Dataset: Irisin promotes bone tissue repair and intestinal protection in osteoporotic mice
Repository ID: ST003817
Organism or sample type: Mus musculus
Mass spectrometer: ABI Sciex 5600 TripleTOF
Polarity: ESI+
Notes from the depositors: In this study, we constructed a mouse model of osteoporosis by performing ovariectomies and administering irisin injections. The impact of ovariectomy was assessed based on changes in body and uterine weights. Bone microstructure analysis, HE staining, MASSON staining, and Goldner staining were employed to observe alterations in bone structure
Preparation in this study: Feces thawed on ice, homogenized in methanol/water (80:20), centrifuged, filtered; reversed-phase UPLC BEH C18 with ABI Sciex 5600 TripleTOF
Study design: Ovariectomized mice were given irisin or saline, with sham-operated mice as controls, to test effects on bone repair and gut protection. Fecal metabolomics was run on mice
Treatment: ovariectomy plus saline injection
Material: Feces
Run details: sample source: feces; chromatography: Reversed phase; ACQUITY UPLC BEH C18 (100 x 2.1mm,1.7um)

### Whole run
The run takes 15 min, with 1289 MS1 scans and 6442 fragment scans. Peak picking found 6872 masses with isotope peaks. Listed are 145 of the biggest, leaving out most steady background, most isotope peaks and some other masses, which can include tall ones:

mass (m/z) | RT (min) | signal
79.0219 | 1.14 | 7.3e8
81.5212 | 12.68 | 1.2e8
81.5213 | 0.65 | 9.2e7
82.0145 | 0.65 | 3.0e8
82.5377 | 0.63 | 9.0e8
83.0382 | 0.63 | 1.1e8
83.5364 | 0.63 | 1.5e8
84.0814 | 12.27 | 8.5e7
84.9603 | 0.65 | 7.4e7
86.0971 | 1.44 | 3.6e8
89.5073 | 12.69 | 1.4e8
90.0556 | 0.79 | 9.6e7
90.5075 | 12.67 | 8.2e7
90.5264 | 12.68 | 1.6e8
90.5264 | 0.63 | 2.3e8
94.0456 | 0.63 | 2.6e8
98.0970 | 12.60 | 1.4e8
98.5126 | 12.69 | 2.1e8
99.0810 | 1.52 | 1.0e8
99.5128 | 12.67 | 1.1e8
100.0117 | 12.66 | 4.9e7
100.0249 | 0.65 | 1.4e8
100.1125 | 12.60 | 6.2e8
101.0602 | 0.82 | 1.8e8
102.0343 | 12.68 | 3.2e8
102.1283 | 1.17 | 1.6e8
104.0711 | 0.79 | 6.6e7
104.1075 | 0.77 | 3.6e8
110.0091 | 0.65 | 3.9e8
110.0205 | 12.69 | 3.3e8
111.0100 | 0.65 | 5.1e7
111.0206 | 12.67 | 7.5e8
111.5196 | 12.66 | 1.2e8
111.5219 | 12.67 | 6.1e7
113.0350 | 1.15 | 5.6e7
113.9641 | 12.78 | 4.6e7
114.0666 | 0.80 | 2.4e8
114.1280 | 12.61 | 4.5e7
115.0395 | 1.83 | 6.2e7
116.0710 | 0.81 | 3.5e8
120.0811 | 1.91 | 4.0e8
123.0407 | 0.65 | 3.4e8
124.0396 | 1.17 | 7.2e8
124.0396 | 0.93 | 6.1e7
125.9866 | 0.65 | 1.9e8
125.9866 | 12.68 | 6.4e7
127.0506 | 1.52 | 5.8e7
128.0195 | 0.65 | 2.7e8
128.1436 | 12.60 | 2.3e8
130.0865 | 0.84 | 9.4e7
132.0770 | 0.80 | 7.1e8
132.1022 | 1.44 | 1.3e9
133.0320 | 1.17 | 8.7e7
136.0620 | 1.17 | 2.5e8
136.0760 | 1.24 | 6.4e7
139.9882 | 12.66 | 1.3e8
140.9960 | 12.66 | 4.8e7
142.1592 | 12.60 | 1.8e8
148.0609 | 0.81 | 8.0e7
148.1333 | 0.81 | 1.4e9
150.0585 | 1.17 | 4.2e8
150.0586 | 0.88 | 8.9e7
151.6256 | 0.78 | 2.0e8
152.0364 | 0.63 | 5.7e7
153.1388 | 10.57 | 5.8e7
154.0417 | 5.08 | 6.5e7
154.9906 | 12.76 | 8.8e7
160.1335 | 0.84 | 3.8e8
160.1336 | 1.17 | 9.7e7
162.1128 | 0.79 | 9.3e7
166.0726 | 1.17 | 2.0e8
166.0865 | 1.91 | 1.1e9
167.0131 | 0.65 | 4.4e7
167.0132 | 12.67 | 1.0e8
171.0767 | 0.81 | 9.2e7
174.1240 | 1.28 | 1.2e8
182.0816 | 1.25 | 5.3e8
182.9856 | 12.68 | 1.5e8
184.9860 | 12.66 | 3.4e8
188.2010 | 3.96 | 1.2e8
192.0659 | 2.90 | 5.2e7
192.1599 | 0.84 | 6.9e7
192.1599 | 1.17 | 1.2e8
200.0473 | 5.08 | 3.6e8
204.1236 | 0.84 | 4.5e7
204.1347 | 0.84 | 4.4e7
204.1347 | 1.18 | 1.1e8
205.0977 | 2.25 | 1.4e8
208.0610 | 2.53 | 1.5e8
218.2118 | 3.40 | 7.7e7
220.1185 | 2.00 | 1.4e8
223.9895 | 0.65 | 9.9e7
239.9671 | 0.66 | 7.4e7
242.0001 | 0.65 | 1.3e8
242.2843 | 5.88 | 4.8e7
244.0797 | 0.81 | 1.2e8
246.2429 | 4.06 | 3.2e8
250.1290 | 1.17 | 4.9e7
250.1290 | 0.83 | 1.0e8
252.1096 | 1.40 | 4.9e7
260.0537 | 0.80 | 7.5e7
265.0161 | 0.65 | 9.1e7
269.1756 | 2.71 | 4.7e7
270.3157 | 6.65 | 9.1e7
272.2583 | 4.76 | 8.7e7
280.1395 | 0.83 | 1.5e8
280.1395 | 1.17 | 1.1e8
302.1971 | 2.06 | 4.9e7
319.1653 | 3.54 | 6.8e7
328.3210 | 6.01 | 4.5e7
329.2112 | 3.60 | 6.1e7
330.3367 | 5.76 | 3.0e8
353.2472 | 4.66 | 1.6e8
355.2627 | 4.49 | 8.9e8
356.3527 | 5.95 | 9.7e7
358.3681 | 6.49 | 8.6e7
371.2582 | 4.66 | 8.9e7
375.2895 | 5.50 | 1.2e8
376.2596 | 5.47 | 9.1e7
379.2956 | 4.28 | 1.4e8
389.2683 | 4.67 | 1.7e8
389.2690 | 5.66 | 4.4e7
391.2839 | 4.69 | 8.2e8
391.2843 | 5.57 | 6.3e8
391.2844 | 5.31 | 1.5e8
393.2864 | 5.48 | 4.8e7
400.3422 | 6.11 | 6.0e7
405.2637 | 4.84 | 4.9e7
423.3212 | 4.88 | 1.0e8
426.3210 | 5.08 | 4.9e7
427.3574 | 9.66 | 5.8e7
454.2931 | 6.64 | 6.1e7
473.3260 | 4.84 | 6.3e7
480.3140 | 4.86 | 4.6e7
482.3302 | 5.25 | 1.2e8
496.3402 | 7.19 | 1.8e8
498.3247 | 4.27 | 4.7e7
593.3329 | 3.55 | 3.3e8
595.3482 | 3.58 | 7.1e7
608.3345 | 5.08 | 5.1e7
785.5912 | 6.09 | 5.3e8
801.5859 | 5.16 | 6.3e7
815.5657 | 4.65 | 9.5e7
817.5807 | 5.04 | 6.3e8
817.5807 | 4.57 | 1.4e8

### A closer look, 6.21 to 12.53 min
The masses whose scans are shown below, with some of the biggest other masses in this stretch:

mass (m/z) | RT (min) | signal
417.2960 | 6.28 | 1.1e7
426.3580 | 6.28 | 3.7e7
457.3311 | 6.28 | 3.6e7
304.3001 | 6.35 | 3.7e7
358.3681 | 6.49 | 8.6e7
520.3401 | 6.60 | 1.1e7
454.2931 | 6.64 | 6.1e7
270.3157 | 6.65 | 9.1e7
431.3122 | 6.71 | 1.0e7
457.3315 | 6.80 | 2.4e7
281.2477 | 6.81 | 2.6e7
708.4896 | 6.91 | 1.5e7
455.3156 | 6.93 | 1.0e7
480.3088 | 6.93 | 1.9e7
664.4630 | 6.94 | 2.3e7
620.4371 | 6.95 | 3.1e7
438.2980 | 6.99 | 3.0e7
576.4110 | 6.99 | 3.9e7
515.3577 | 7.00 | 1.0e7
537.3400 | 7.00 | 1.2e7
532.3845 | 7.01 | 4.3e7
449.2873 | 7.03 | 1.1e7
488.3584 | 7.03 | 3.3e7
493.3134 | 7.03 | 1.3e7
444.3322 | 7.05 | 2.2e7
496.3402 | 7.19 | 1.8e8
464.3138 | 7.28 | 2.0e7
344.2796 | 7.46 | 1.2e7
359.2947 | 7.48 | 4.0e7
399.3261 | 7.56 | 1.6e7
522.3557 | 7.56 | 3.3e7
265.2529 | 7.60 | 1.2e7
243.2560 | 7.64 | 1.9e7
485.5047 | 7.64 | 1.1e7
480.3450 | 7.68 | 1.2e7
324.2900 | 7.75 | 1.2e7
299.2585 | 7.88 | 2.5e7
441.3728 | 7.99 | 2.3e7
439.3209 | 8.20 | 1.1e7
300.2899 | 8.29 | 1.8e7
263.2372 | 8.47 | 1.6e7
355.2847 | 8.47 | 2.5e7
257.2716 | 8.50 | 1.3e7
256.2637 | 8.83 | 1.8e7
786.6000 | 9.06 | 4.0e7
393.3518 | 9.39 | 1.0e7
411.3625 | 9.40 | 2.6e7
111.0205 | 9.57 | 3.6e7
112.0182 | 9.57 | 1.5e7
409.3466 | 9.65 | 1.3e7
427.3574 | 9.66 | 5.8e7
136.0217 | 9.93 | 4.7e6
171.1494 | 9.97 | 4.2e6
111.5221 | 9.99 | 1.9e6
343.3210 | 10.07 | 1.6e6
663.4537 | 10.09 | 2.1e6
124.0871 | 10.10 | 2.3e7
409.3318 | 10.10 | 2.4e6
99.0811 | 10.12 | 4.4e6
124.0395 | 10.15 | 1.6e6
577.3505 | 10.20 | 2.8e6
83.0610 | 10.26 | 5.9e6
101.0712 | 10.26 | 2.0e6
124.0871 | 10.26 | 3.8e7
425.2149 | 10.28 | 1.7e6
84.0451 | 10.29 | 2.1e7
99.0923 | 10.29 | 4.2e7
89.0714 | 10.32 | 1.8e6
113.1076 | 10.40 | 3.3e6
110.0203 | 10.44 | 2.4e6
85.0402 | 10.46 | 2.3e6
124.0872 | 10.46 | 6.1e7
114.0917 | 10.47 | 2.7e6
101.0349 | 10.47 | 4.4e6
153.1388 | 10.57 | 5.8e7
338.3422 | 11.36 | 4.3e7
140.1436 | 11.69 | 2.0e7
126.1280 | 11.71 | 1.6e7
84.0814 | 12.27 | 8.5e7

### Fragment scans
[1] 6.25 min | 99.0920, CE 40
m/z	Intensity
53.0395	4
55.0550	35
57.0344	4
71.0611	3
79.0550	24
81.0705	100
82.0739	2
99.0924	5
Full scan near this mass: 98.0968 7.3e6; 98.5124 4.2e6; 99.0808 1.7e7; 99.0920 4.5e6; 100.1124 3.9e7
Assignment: Small ions: 55.0550 C4H7+. The spectrum may be mixed.

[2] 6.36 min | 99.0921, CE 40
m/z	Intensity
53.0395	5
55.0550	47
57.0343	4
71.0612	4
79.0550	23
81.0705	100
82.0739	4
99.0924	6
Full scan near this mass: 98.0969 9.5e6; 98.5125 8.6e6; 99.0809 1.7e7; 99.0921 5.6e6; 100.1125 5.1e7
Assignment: Small ions: 55.0550 C4H7+. The spectrum may be mixed.

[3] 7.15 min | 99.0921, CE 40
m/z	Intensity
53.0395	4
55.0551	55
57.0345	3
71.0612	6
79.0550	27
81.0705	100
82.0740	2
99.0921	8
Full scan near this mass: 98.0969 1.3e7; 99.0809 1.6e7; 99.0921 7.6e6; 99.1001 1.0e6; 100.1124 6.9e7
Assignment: Small ions: 71.0612 C3H7N2+, 55.0551 C4H7+. The spectrum may be mixed.

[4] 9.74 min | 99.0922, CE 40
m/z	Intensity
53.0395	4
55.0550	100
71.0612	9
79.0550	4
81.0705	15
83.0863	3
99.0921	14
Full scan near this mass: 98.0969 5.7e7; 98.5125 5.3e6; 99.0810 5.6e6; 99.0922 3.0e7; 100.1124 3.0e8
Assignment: Fragments: 71.0612 C3H7N2+, 55.0550 C4H7+. Best ion formula, uncertain: C5H11N2+. (p = 0.66)

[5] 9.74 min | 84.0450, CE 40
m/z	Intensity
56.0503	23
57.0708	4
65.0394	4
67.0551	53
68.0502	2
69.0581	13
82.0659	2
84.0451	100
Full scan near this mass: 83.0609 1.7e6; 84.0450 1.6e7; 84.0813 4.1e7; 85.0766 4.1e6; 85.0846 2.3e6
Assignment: Neutral losses: CO to 56.0503. Small ions: 56.0503 C3H6N+. The spectrum may be mixed.

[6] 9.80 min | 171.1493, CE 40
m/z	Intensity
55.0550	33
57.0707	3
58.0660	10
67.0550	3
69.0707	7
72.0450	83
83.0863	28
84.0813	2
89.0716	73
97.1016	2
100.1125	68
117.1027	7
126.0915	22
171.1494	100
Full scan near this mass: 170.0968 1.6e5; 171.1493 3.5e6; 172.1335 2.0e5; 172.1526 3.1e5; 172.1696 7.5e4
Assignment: Assigned ions: 126.0915 C7H12NO+, 100.1125 C6H14N+, 89.0716 C3H9N2O+, 83.0863 C6H11+, 72.0450 C3H6NO+, 55.0550 C4H7+. Ion C9H19N2O+, likely [M+H]+ of C9H18N2O; structure open. (p = 0.90)

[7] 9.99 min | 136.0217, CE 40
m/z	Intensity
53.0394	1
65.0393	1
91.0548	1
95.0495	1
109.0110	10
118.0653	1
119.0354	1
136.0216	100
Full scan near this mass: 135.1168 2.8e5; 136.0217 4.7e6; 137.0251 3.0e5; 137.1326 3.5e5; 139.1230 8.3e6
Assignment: Fragment formulas: 109.0110 C6H5S+, 65.0393 C5H5+. Composition C7H6NS+; not identified further. (p = 1.00)

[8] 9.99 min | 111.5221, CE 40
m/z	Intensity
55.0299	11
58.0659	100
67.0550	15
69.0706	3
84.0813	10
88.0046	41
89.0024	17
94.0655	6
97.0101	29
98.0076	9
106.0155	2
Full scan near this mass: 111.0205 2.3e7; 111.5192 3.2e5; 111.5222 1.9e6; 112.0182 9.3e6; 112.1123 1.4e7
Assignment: Not annotated. The spectrum may be mixed.

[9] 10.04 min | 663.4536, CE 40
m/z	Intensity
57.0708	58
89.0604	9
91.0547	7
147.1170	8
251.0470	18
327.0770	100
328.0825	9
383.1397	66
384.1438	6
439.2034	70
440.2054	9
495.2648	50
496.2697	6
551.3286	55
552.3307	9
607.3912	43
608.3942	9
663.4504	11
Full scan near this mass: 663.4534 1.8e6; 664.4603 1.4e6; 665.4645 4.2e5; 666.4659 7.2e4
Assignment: Assigned ions: 551.3286 C34H48O4P+, 439.2034 C26H32O4P+, 57.0708 C4H9+. Composition C42H64O4P+; not identified further. (p = 1.00)

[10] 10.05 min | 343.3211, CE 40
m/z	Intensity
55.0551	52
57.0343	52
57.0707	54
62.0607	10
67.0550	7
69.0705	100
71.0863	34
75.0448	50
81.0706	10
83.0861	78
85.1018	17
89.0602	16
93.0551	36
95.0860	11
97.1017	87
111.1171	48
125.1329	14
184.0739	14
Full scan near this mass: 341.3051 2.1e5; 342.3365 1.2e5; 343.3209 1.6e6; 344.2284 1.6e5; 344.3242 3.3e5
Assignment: Peaks explained: 97.1017 C7H13+, 83.0861 C6H11+, 69.0705 C5H9+, 57.0707 C4H9+. Likely the lipid MG O-18:1 (C21H42O3, [M+H]+). (p = 0.76)

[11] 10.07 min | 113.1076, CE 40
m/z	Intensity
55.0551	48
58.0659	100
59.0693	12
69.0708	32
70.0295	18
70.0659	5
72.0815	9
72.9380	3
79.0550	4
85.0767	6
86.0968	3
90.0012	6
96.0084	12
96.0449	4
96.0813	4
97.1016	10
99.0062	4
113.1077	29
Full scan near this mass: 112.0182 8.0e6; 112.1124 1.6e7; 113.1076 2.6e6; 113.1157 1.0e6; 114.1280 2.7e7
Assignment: Assigned product ions: 58.0659 C3H8N+, 55.0551 C4H7+. Composition C6H13N2+; not identified further. (p = 0.99)

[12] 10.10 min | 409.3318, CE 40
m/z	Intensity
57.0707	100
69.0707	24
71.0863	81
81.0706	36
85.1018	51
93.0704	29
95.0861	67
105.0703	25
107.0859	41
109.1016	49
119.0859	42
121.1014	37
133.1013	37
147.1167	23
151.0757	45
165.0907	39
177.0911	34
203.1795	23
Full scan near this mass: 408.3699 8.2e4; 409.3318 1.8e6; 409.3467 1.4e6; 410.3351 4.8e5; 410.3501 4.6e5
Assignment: Assigned product ions: 95.0861 C7H11+, 71.0863 C5H11+, 57.0707 C4H9+. Ion C25H45O4+, likely [M+H]+ of C25H44O4; structure open. (p = 0.74)

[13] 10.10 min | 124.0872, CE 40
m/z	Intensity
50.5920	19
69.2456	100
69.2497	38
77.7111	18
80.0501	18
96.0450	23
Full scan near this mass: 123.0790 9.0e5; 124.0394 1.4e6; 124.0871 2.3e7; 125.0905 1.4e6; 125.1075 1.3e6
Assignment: Ion C6H10N3+, likely [M+H]+ of C6H9N3; structure open.

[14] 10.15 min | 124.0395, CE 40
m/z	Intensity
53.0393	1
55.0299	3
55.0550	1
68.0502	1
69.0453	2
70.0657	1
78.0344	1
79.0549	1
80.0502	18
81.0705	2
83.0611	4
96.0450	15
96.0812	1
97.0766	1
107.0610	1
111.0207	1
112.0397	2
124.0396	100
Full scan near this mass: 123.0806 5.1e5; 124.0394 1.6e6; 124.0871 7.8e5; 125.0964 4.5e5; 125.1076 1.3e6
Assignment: Ion C6H6NO2+, likely [M+H]+ of C6H5NO2; structure open. A better scan would help confirm this. (p = 0.74).
Chance of each structure for C6H5NO2 [M+H]+:
nicotinic acid, O=C(O)c1cccnc1 0.36
Isonicotinic acid, O=C(O)c1ccncc1 0.18
other 0.46

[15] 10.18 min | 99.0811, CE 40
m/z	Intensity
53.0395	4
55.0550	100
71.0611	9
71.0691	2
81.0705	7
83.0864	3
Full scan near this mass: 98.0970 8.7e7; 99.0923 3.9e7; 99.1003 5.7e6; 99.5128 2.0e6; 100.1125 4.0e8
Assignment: Ion C6H11O+, likely [M+H]+ of C6H10O; structure open. (p = 0.73) The spectrum may be mixed.
Chance of each structure for C6H10O [M+H]+:
Mesityl oxide, CC(=O)C=C(C)C 0.41
2-Methyl-2-pentenal, CCC=C(C)C=O 0.05
4-Methyl-2-pentenal, CC(C)C=CC=O 0.03
other 0.51

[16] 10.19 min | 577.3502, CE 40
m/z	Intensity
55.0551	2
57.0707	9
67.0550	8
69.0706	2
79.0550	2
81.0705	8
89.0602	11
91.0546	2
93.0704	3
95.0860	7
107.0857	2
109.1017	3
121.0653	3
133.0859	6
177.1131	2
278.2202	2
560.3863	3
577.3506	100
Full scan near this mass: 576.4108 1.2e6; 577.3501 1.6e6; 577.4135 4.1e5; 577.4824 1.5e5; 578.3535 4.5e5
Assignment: Composition C34H50NaO6+; not identified further. This ion alone may not settle the call. (p = 0.92)

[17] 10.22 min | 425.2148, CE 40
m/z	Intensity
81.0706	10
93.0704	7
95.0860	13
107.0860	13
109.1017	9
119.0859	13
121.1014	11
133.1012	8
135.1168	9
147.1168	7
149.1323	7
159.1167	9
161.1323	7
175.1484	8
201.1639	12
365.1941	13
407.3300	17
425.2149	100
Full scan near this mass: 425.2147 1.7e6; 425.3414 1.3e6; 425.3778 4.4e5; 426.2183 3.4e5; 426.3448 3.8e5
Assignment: Ion C20H34NaO8+, likely [M+Na]+ of C20H34O8; structure open. A better scan would help confirm this. (p = 0.75) The spectrum may be mixed.

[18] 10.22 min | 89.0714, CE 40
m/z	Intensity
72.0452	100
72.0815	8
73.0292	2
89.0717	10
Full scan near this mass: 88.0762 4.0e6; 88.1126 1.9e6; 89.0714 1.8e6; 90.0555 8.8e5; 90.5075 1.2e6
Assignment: Ion C3H9N2O+, likely [M+H]+ of C3H8N2O; structure open. (p = 0.85).
Chance of each structure for C3H8N2O [M+H]+:
1,1-Dimethylurea, CN(C)C(N)=O 0.07
alaninamide, CC(N)C(N)=O 0.04
beta-alaninamide, NCCC(N)=O 0.03
other 0.86

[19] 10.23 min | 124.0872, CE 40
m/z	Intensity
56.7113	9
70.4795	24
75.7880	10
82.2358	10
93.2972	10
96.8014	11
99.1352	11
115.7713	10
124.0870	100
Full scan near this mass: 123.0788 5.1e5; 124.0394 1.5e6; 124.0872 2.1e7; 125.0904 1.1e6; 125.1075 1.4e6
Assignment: Composition C6H10N3+; not identified further. A better scan would help confirm this.

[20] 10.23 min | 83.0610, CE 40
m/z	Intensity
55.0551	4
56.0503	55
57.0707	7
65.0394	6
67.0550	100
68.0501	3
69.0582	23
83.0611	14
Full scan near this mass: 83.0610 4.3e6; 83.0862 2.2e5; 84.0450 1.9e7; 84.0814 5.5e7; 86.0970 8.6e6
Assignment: Neutral losses: HCN to 56.0503. Small ions: 56.0503 C3H6N+.

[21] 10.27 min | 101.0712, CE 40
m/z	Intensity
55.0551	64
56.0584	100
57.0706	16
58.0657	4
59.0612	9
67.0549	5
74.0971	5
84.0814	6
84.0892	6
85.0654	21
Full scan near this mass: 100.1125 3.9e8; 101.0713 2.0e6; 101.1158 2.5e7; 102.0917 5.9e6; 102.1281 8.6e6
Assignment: Ion C4H9N2O+, likely [M+H]+ of C4H8N2O; structure open. The spectrum may be mixed.

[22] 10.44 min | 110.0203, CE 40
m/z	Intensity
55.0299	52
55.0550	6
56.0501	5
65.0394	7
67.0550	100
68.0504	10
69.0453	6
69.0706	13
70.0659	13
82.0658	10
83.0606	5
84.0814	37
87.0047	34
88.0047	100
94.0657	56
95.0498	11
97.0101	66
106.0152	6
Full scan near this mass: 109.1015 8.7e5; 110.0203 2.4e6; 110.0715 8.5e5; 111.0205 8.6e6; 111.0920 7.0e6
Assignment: Small ions: 65.0394 C5H5+.

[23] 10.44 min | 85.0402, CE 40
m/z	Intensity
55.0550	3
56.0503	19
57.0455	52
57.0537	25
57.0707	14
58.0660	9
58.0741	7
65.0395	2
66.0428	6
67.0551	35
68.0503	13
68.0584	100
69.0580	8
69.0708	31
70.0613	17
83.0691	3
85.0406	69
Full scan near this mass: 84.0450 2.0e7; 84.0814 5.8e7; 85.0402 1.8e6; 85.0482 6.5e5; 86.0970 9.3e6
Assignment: Best ion formula, uncertain: C3H5N2O+. The call may need more than this one scan. The spectrum may be mixed.

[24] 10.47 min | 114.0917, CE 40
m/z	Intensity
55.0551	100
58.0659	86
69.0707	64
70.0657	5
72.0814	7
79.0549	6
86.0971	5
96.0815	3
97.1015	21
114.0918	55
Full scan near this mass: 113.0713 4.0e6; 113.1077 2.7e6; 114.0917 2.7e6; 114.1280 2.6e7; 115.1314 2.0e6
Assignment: Assigned product ions: 69.0707 C5H9+, 58.0659 C3H8N+, 55.0551 C4H7+. Likely Caprolactam, OC1=NCCCCC1 (C6H11NO, [M+H]+). (p = 0.78) The spectrum may be mixed.
Chance of each structure for C6H11NO [M+H]+:
Caprolactam, OC1=NCCCCC1 0.78
other 0.22

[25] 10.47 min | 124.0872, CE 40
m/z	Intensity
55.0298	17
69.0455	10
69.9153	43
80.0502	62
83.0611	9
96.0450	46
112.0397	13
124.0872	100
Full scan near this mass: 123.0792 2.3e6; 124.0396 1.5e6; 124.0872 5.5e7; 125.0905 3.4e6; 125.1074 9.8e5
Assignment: Ion C6H10N3+, likely [M+H]+ of C6H9N3; structure open.

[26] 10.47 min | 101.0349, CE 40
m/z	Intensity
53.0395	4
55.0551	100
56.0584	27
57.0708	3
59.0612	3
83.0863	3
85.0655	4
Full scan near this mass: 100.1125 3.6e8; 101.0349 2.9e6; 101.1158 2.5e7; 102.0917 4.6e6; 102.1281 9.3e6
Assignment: Best ion formula, uncertain: C3H5N2O2+. The spectrum may be mixed.

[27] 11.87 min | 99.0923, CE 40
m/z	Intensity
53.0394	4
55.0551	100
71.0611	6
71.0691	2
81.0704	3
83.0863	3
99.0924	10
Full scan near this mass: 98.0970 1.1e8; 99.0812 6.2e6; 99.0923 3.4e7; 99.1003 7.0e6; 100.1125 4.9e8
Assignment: Peaks explained: 71.0611 C3H7N2+, 55.0551 C4H7+. Best ion formula, uncertain: C5H11N2+. (p = 0.66)

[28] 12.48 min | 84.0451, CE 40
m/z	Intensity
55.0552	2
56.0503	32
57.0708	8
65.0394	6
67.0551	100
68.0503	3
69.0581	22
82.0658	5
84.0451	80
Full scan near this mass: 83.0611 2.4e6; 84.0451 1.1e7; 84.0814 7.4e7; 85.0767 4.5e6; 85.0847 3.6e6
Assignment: Neutral losses: CO to 56.0503. Small ions: 56.0503 C3H6N+. The spectrum may be mixed.

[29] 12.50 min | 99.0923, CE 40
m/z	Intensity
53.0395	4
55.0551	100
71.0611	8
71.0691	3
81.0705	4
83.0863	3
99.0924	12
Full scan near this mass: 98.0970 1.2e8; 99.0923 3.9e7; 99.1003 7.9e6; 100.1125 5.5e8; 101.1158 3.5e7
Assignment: Peaks explained: 71.0611 C3H7N2+, 55.0551 C4H7+. Best ion formula, uncertain: C5H11N2+. (p = 0.66)

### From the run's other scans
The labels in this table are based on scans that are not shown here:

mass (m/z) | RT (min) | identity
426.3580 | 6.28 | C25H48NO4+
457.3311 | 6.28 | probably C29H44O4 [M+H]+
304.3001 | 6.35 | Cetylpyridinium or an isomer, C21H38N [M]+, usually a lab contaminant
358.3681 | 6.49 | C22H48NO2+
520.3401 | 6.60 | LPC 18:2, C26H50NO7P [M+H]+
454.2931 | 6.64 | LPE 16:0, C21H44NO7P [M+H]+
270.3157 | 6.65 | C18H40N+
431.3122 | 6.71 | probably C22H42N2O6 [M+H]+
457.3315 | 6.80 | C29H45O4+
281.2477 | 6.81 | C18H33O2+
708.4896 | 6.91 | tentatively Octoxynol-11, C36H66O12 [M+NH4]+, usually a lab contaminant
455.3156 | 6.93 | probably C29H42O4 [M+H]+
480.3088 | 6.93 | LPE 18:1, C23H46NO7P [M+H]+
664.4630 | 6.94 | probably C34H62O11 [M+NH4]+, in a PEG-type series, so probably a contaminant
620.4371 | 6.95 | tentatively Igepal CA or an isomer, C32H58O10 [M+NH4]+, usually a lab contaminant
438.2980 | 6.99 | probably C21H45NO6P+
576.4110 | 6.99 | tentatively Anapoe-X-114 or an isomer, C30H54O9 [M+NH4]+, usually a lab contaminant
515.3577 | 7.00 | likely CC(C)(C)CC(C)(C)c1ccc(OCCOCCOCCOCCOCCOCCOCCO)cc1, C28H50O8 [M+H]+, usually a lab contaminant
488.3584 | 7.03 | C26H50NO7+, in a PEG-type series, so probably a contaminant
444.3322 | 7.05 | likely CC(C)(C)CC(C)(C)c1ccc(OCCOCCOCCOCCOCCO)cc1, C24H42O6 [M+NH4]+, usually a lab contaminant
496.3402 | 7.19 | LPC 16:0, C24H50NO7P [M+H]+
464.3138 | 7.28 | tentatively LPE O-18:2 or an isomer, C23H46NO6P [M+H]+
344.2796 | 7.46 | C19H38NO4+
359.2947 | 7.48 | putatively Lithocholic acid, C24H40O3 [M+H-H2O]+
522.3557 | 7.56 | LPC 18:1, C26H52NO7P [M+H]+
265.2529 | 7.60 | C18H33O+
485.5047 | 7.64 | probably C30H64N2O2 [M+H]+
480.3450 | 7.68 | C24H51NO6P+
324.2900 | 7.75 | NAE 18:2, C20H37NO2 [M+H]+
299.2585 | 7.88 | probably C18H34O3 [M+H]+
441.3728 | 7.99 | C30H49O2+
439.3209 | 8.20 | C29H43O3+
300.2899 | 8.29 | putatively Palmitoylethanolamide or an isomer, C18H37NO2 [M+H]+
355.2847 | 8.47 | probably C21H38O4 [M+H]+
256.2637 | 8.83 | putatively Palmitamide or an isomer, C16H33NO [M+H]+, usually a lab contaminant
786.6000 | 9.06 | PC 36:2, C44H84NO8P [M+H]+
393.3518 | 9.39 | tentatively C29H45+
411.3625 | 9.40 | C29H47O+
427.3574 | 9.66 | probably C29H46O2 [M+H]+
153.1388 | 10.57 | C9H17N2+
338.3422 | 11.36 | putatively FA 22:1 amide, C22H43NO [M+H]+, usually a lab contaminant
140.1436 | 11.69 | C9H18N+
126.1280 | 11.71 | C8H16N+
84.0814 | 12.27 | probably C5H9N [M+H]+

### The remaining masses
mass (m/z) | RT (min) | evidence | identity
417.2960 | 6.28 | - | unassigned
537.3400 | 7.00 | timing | probably [M+Na]+ of the molecule that gives 515.3577 (C28H50O8), usually a lab contaminant
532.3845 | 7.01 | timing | probably [M+NH4]+ of the molecule that gives 515.3577 (C28H50O8), usually a lab contaminant
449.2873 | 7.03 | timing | probably [M+Na]+ of the molecule that gives 444.3322 (likely CC(C)(C)CC(C)(C)c1ccc(OCCOCCOCCOCCOCCO)cc1), usually a lab contaminant
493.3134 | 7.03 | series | likely a PEG-type polymer or detergent, in a series with steps of C2H4O
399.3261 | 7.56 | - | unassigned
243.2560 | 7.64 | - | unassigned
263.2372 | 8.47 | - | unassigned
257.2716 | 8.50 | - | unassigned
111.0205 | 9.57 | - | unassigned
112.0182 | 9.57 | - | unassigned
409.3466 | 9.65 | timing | probably [M+H-H2O]+ of the molecule that gives 427.3574 (C29H46O2)
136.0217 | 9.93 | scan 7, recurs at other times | C7H6NS+ (perhaps background, or a peak's tail)
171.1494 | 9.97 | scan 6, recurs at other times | probably C9H18N2O [M+H]+ (perhaps background, or a peak's tail)
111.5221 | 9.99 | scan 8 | unassigned
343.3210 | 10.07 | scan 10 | likely MG O-18:1, C21H42O3 [M+H]+
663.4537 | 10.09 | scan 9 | C42H64O4P+
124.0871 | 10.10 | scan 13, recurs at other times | probably C6H9N3 [M+H]+ (perhaps background, or a peak's tail)
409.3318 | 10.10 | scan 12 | probably C25H44O4 [M+H]+
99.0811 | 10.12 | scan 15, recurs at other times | probably C6H10O [M+H]+ (the spectrum may be mixed) (perhaps background, or a peak's tail)
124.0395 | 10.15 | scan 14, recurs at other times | probably C6H5NO2 [M+H]+ (perhaps background, or a peak's tail)
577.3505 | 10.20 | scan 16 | probably C34H50NaO6+
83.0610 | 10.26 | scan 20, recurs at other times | unassigned (perhaps background, or a peak's tail)
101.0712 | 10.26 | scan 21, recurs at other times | probably C4H8N2O [M+H]+ (the spectrum may be mixed) (perhaps background, or a peak's tail)
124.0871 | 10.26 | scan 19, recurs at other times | probably C6H10N3+ (perhaps background, or a peak's tail)
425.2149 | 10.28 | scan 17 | probably C20H34O8 [M+Na]+ (the spectrum may be mixed)
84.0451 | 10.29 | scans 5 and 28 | unassigned
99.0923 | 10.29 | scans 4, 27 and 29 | tentatively C5H11N2+
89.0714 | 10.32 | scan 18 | probably C3H8N2O [M+H]+
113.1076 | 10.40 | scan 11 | C6H13N2+
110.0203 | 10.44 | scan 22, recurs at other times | unassigned (perhaps background, or a peak's tail)
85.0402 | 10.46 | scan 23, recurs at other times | tentatively C3H5N2O+ (the spectrum may be mixed) (perhaps background, or a peak's tail)
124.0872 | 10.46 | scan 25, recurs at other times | probably C6H9N3 [M+H]+ (perhaps background, or a peak's tail)
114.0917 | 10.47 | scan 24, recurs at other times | likely Caprolactam, C6H11NO [M+H]+ (the spectrum may be mixed), usually a lab contaminant (perhaps background, or a peak's tail)
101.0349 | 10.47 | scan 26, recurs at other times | tentatively C3H5N2O2+ (the spectrum may be mixed) (perhaps background, or a peak's tail)

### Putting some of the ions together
- At 7.00 min, 3 masses probably come from one molecule, likely CC(C)(C)CC(C)(C)c1ccc(OCCOCCOCCOCCOCCOCCOCCO)cc1 (C28H50O8), usually a lab contaminant: 515.3577 [M+H]+, 537.3400 [M+Na]+ and 532.3845 [M+NH4]+.
- At 7.05 min, 2 masses probably come from one molecule, likely CC(C)(C)CC(C)(C)c1ccc(OCCOCCOCCOCCOCCO)cc1 (C24H42O6), usually a lab contaminant: 444.3322 [M+NH4]+ and 449.2873 [M+Na]+.
- At 9.66 min, 2 masses probably come from one molecule, C29H46O2: 427.3574 [M+H]+ and 409.3466 [M+H-H2O]+.